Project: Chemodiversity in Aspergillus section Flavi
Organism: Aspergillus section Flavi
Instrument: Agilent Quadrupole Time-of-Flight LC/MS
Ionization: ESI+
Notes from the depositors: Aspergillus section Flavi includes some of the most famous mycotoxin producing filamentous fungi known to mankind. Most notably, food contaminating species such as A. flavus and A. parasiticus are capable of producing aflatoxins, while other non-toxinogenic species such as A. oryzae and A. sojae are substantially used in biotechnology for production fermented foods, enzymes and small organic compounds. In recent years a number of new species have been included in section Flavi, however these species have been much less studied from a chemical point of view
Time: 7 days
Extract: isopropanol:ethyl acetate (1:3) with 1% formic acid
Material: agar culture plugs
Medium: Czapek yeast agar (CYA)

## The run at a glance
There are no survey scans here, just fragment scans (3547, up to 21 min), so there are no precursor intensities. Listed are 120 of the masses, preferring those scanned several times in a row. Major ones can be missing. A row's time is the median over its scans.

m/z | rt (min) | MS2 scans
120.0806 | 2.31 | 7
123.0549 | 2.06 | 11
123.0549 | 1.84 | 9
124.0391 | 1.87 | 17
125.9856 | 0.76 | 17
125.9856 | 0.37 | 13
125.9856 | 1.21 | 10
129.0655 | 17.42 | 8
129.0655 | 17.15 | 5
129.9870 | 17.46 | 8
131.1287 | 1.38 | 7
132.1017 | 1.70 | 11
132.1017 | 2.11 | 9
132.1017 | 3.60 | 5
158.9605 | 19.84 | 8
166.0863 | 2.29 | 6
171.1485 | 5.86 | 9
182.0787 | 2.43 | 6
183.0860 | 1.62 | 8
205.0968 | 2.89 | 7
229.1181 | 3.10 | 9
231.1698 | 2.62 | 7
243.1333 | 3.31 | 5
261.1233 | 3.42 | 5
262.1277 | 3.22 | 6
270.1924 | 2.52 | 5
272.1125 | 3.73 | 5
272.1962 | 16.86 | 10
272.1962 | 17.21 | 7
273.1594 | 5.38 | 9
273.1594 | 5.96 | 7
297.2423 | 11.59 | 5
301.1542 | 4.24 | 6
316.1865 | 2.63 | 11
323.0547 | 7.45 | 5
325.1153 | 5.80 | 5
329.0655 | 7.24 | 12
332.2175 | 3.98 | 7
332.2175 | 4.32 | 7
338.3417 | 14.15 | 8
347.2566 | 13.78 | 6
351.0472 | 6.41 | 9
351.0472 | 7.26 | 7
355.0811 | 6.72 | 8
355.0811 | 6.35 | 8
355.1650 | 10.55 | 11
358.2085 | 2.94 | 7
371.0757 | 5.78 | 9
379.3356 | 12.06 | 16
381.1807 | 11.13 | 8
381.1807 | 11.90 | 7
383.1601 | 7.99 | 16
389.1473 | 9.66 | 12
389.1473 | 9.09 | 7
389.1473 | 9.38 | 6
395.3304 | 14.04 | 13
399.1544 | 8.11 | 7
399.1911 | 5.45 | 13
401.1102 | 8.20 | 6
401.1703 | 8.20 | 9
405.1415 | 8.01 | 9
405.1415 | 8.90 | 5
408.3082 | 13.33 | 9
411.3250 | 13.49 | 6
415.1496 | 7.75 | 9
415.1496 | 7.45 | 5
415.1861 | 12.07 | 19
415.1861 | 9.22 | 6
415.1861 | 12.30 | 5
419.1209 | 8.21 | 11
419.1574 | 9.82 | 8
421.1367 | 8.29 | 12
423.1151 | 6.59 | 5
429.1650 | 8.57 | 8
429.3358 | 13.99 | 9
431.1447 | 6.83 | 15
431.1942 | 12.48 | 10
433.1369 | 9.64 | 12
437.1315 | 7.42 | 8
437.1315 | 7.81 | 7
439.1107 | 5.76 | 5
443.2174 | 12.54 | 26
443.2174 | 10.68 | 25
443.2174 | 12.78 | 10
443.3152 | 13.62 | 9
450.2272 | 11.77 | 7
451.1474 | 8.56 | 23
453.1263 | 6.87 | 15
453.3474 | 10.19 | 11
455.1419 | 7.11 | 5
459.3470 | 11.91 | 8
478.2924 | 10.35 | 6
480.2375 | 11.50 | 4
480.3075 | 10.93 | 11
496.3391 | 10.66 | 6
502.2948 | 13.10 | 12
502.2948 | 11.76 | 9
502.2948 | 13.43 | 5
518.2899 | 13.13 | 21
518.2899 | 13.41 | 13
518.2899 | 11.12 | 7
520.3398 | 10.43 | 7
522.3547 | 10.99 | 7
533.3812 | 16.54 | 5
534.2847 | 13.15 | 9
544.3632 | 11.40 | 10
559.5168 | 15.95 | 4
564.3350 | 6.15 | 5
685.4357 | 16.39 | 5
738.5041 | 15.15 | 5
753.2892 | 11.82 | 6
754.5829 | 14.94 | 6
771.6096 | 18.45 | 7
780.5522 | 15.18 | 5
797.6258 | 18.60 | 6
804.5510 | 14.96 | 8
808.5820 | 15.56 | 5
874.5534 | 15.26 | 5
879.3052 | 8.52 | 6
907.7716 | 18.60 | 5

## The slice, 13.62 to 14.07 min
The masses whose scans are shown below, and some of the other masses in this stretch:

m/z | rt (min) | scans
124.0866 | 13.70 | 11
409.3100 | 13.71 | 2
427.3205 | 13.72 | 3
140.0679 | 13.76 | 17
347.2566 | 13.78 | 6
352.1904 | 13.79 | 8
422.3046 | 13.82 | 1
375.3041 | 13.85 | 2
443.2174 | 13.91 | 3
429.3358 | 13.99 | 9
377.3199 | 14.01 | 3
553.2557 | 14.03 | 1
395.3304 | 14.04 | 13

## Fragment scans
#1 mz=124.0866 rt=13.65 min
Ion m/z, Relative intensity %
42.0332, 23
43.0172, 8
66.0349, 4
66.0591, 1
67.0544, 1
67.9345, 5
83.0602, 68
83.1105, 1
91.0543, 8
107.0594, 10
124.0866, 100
Composition C6H10N3+; not identified further.
Fragment ions:
- 124.0866 precursor
- 107.0594 C6H7N2+ loss of NH3
- 83.0602 C4H7N2+ loss of C2H3N
- 42.0332 C2H4N+ loss of C4H6N2

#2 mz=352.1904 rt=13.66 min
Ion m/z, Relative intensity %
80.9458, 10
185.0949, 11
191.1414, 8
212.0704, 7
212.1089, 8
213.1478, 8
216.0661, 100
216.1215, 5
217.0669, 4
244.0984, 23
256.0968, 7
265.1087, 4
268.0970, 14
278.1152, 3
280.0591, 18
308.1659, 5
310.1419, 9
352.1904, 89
Composition C22H26NO3+; not identified further.
Fragment ions:
- 352.1904 precursor
- 310.1419 C19H20NO3+ loss of C3H6
- 268.0970 C16H14NO3+ loss of C6H12
- 256.0968 C15H14NO3+ loss of C7H12
- 216.0661 C12H10NO3+
- 213.1478 C12H21O3+
- 212.0704 C13H10NO2+
- 185.0949 C13H13O+

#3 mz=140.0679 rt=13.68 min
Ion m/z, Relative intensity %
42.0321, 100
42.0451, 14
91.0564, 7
Ion formula probably C5H11NNaO2+. This scan alone may not settle the call. Much of the strong signal is not assigned to this ion.

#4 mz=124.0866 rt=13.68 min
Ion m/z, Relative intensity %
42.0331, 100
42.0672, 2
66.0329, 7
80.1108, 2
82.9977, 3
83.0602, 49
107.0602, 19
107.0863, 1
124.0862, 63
Composition C6H10N3+; not identified further.
Fragment ions:
- 124.0862 precursor
- 107.0602 C6H7N2+ loss of NH3
- 83.0602 C4H7N2+ loss of C2H3N
- 66.0329 C4H4N+ loss of C2H6N2
- 42.0331 C2H4N+ loss of C4H6N2

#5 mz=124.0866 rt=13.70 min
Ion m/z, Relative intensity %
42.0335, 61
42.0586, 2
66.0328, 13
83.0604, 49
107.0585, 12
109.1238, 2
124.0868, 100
Composition C6H10N3+; not identified further.
Fragment ions:
- 124.0868 precursor
- 83.0604 C4H7N2+ loss of C2H3N
- 66.0328 C4H4N+ loss of C2H6N2
- 42.0335 C2H4N+ loss of C4H6N2

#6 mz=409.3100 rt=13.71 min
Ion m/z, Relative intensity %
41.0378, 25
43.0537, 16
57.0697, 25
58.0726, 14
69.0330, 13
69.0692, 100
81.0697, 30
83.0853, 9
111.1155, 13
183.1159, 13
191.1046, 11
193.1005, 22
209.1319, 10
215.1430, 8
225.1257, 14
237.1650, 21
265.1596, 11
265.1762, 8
Ion formula probably C28H41O2+.
Fragment ions:
- 265.1596 C19H21O+
- 215.1430 C15H19O+
- 209.1319 C16H17+
- 193.1005 C15H13+
- 183.1159 C14H15+
- 83.0853 C6H11+
- 81.0697 C6H9+
- 69.0692 C5H9+
- 69.0330 C4H5O+
- 57.0697 C4H9+
- 43.0537 C3H7+
- 41.0378 C3H5+

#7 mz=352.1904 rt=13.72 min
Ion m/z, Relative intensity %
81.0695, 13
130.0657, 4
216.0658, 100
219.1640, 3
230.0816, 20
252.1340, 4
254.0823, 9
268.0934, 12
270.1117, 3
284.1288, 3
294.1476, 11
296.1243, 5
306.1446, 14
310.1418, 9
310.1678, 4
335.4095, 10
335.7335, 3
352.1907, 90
Composition C22H26NO3+; not identified further.
Fragment ions:
- 352.1907 precursor
- 294.1476 C19H20NO2+ loss of C3H6O
- 230.0816 C13H12NO3+
- 216.0658 C12H10NO3+
- 130.0657 C9H8N+
- 81.0695 C6H9+

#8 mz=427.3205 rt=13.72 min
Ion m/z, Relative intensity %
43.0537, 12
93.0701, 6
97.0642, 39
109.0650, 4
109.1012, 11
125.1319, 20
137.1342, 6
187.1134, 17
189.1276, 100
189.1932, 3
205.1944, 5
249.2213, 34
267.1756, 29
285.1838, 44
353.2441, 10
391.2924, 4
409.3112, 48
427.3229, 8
Ion formula probably C28H43O3+.
Fragment ions:
- 427.3229 precursor
- 409.3112 C28H41O2+ loss of H2O
- 285.1838 C19H25O2+
- 249.2213 C17H29O+
- 205.1944 C15H25+
- 189.1276 C13H17O+
- 125.1319 C9H17+
- 109.1012 C8H13+
- 97.0642 C6H9O+
- 93.0701 C7H9+
- 43.0537 C3H7+

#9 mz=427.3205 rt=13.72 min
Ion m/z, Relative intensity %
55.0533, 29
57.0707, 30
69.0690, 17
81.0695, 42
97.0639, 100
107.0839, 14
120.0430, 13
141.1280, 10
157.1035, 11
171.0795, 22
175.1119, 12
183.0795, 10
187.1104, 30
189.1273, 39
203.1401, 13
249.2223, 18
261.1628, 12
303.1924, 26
Composition C28H43O3+; not identified further. Class: Steroids and steroid derivatives.
Fragment ions:
- 189.1273 C13H17O+
- 183.0795 C13H11O+
- 175.1119 C12H15O+
- 171.0795 C12H11O+
- 141.1280 C9H17O+
- 97.0639 C6H9O+
- 81.0695 C6H9+
- 69.0690 C5H9+
- 57.0707 C4H9+
- 55.0533 C4H7+

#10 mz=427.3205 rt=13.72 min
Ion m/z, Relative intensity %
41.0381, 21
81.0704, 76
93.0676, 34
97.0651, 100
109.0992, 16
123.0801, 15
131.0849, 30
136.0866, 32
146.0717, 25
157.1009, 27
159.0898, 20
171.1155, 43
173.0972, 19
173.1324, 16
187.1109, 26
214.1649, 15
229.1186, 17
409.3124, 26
Composition C28H43O3+; not identified further.
Structure candidates, most likely first:
- 14% Testosterone cyclohexylpropionate, CC12CCC(=O)C=C1CCC1C2CCC2(C)C(OC(=O)CCC3CCCCC3)CCC12 as [M+H]+
- 4% (14alpha,22e)-14-hydroxyergosta-7,22-diene-3,6-dione, CC(C)C(C)C=CC(C)C1CCC2(O)C3=CC(=O)C4CC(=O)CCC4(C)C3CCC12C as [M+H]+
- 3% CC(C)C(C)C=CC(C)(O)C1C(O)CC2C3CCC4=CC(=O)CCC4(C)C3CCC21CO as [M+H-H2O]+
- 3% C=C(CCC(C(=O)O)C1CCC2C3CCC4=CC(=O)CCC4(C)C3CCC12C)C(C)C as [M+H]+
- 76% not listed
Fragment ions:
- 187.1109 C13H15O+
- 173.1324 C13H17+
- 157.1009 C12H13+
- 146.0717 C10H10O+•
- 131.0849 C10H11+
- 123.0801 C8H11O+
- 97.0651 C6H9O+
- 81.0704 C6H9+
- 41.0381 C3H5+

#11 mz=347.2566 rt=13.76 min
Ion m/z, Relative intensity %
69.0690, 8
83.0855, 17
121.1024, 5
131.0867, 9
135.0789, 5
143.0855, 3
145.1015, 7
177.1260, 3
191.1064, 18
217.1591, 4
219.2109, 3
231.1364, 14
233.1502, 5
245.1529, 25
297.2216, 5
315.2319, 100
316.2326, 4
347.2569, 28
Ion formula probably C22H35O3+.
Fragment ions:
- 347.2569 precursor
- 315.2319 C21H31O2+ loss of CH4O
- 297.2216 C21H29O+
- 245.1529 C16H21O2+
- 217.1591 C15H21O+
- 191.1064 C12H15O2+
- 145.1015 C11H13+
- 83.0855 C6H11+
- 69.0690 C5H9+

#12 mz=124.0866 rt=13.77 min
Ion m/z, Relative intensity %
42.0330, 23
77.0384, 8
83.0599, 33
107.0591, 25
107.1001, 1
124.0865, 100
Composition C6H10N3+; not identified further.
Fragment ions:
- 124.0865 precursor
- 83.0599 C4H7N2+ loss of C2H3N
- 42.0330 C2H4N+ loss of C4H6N2

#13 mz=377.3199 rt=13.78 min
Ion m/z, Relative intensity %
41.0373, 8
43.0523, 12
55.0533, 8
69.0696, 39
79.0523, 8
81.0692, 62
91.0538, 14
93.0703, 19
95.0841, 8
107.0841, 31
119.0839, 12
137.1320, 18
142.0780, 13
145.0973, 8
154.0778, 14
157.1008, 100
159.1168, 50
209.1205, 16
Composition C28H41+; not identified further.
Fragment ions:
- 159.1168 C12H15+
- 157.1008 C12H13+
- 154.0778 C12H10+•
- 142.0780 C11H10+•
- 137.1320 C10H17+
- 93.0703 C7H9+
- 91.0538 C7H7+
- 81.0692 C6H9+
- 69.0696 C5H9+
- 55.0533 C4H7+

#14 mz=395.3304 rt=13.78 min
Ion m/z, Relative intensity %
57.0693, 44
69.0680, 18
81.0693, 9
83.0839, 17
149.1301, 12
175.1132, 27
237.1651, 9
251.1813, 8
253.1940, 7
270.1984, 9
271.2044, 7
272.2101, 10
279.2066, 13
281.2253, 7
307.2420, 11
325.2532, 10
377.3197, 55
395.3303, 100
Composition C28H43O+; not identified further.
Structure candidates, most likely first:
- 22% dehydroergosterol, CC(C)C(C)C=CC(C)C1CCC2C3=CC=C4CC(O)CCC4(C)C3=CCC21C as [M+H]+
- 9% Ergosta-4,6,8,22E-tetraen-11beta-OL, CC(C)C(C)C=CC(C)C1CCC2C3=C(C(O)CC21C)C1(C)CCCC=C1C=C3 as [M+H]+
- 5% CC(C)C(C)C=CC(C)C1CCC2C3=C(C(O)CC21C)C1(C)CCC(O)CC1=CC3 as [M+H-H2O]+
- 64% not listed
Fragment ions:
- 395.3303 precursor
- 377.3197 C28H41+ loss of H2O
- 325.2532 C23H33O+ loss of C5H10
- 307.2420 C23H31+ loss of C5H12O
- 281.2253 C21H29+
- 271.2044 C19H27O+
- 270.1984 C19H26O+•
- 253.1940 C19H25+
- 81.0693 C6H9+
- 57.0693 C4H9+

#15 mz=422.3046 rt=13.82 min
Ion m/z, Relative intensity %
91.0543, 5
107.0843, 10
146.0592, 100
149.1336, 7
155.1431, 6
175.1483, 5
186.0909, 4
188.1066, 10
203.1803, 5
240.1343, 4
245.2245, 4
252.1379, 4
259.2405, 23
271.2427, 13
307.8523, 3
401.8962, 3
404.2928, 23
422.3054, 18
Composition C28H40NO2+; not identified further.
Fragment ions:
- 422.3054 precursor
- 404.2928 C28H38NO+ loss of H2O
- 271.2427 C20H31+
- 259.2405 C19H31+
- 188.1066 C12H14NO+
- 186.0909 C12H12NO+
- 175.1483 C13H19+
- 155.1431 C10H19O+
- 146.0592 C9H8NO+
- 91.0543 C7H7+

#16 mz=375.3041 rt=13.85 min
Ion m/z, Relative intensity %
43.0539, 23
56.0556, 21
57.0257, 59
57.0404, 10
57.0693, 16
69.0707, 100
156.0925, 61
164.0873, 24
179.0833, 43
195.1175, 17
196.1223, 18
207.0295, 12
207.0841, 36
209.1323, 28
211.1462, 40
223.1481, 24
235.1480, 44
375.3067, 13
Composition C28H39+; not identified further. This scan alone may not settle the call.
Fragment ions:
- 375.3067 precursor
- 235.1480 C18H19+
- 223.1481 C17H19+
- 209.1323 C16H17+
- 195.1175 C15H15+
- 156.0925 C12H12+•
- 69.0707 C5H9+
- 57.0693 C4H9+
- 43.0539 C3H7+

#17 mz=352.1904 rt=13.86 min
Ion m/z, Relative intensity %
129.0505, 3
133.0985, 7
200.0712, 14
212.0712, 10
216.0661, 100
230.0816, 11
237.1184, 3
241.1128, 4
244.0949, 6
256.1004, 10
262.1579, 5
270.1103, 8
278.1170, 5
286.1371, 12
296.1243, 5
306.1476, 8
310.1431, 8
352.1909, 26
Composition C22H26NO3+; not identified further.
Fragment ions:
- 352.1909 precursor
- 310.1431 C19H20NO3+ loss of C3H6
- 306.1476 C20H20NO2+ loss of C2H6O
- 278.1170 C18H16NO2+ loss of C4H10O
- 262.1579 C19H20N+ loss of C3H6O3
- 230.0816 C13H12NO3+
- 216.0661 C12H10NO3+
- 212.0712 C13H10NO2+
- 200.0712 C12H10NO2+

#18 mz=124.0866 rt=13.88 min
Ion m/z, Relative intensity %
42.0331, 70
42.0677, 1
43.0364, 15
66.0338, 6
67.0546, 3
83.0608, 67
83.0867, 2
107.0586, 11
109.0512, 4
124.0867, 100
Composition C6H10N3+; not identified further.
Fragment ions:
- 124.0867 precursor
- 83.0608 C4H7N2+ loss of C2H3N
- 66.0338 C4H4N+ loss of C2H6N2
- 42.0331 C2H4N+ loss of C4H6N2

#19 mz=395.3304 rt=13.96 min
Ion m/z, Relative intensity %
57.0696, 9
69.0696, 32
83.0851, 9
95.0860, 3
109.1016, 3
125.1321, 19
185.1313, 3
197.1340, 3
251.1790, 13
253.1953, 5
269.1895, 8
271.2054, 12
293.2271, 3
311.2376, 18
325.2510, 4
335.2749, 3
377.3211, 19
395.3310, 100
Composition C28H43O+; not identified further.
Fragment ions:
- 395.3310 precursor
- 377.3211 C28H41+ loss of H2O
- 325.2510 C23H33O+ loss of C5H10
- 311.2376 C22H31O+ loss of C6H12
- 293.2271 C22H29+
- 271.2054 C19H27O+
- 269.1895 C19H25O+
- 253.1953 C19H25+
- 251.1790 C19H23+
- 185.1313 C14H17+
- 125.1321 C9H17+
- 109.1016 C8H13+
- 95.0860 C7H11+
- 83.0851 C6H11+
- 69.0696 C5H9+
- 57.0696 C4H9+

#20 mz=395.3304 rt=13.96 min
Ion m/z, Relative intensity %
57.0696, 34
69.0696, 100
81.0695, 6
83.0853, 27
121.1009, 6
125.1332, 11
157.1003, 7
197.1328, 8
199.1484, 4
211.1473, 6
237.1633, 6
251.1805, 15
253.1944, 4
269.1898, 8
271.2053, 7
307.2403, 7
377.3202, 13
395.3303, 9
Ion C28H43O+, likely [M+H]+ of C28H42O; structure open. Class: Steroids and steroid derivatives.
Structure candidates, most likely first:
- 31% CC(C)C(C)C=CC(C)C1CC=C2C3=C(CCC21C)C1(C)CCC(O)CC1=CC3 as [M+H]+
- 14% Cerevisterol, CC(C)C(C)C=CC(C)C1CCC2C3=CC(O)C4(O)CC(O)CCC4(C)C3CCC21C as [M+H-2H2O]+
- 55% not listed
Fragment ions:
- 395.3303 precursor
- 377.3202 C28H41+ loss of H2O
- 307.2403 C23H31+ loss of C5H12O
- 271.2053 C19H27O+
- 269.1898 C19H25O+
- 253.1944 C19H25+
- 237.1633 C18H21+
- 211.1473 C16H19+
- 199.1484 C15H19+
- 197.1328 C15H17+
- 157.1003 C12H13+
- 125.1332 C9H17+
- 121.1009 C9H13+
- 83.0853 C6H11+
- 81.0695 C6H9+
- 69.0696 C5H9+
- 57.0696 C4H9+

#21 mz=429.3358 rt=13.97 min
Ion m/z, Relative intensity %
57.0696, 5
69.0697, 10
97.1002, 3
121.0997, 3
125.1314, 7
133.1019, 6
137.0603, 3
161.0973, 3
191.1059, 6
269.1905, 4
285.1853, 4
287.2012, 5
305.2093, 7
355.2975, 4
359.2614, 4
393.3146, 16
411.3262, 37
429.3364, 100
Composition C28H45O3+; not identified further.
Fragment ions:
- 429.3364 precursor
- 411.3262 C28H43O2+ loss of H2O
- 393.3146 C28H41O+ loss of 2 H2O
- 355.2975 C25H39O+ loss of C3H6O2
- 305.2093 C19H29O3+
- 287.2012 C19H27O2+
- 285.1853 C19H25O2+
- 269.1905 C19H25O+
- 191.1059 C12H15O2+
- 137.0603 C8H9O2+
- 133.1019 C10H13+
- 125.1314 C9H17+
- 97.1002 C7H13+
- 69.0697 C5H9+
- 57.0696 C4H9+

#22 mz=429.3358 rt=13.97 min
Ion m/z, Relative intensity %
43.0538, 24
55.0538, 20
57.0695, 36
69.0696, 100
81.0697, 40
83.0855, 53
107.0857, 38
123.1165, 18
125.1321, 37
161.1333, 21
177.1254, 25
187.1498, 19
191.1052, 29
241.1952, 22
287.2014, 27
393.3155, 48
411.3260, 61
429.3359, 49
Composition C28H45O3+; not identified further.
Fragment ions:
- 429.3359 precursor
- 411.3260 C28H43O2+ loss of H2O
- 393.3155 C28H41O+ loss of 2 H2O
- 287.2014 C19H27O2+
- 241.1952 C18H25+
- 125.1321 C9H17+
- 123.1165 C9H15+
- 107.0857 C8H11+
- 83.0855 C6H11+
- 81.0697 C6H9+
- 69.0696 C5H9+
- 57.0695 C4H9+
- 55.0538 C4H7+
- 43.0538 C3H7+

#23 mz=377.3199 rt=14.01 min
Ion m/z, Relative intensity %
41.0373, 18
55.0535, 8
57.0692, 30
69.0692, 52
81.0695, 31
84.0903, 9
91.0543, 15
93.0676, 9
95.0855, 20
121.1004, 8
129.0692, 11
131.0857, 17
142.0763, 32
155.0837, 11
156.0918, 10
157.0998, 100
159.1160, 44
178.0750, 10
Composition C28H41+; not identified further.
Fragment ions:
- 159.1160 C12H15+
- 131.0857 C10H11+
- 129.0692 C10H9+
- 121.1004 C9H13+
- 95.0855 C7H11+
- 91.0543 C7H7+
- 81.0695 C6H9+
- 69.0692 C5H9+
- 57.0692 C4H9+
- 55.0535 C4H7+

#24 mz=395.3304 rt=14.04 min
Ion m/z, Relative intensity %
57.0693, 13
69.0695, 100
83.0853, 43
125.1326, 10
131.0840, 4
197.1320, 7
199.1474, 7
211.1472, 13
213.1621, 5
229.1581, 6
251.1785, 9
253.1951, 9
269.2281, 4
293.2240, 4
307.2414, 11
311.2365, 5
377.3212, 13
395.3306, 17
Composition C28H43O+; not identified further.
Fragment ions:
- 395.3306 precursor
- 377.3212 C28H41+ loss of H2O
- 311.2365 C22H31O+ loss of C6H12
- 307.2414 C23H31+ loss of C5H12O
- 253.1951 C19H25+
- 251.1785 C19H23+
- 229.1581 C16H21O+
- 211.1472 C16H19+
- 199.1474 C15H19+
- 197.1320 C15H17+
- 125.1326 C9H17+
- 83.0853 C6H11+
- 69.0695 C5H9+
- 57.0693 C4H9+

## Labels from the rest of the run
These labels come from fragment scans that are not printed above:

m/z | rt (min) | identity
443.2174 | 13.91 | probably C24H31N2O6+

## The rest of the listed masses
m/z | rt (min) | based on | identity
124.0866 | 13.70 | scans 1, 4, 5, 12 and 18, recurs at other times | C6H10N3+ (perhaps background, or a peak's tail)
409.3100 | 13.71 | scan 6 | tentatively C28H41O2+
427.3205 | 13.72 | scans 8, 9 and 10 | tentatively C28H43O3+
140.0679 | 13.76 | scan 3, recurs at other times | tentatively C5H11NNaO2+ (the spectrum may be mixed) (perhaps background, or a peak's tail)
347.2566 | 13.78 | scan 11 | tentatively C22H35O3+
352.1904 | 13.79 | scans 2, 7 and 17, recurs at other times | C22H26NO3+ (perhaps background, or a peak's tail)
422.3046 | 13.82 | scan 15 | C28H40NO2+
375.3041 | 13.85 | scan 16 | probably C28H39+
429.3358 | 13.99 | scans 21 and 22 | C28H45O3+
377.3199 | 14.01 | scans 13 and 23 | C28H41+
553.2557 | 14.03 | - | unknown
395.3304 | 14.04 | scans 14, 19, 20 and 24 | probably C28H42O [M+H]+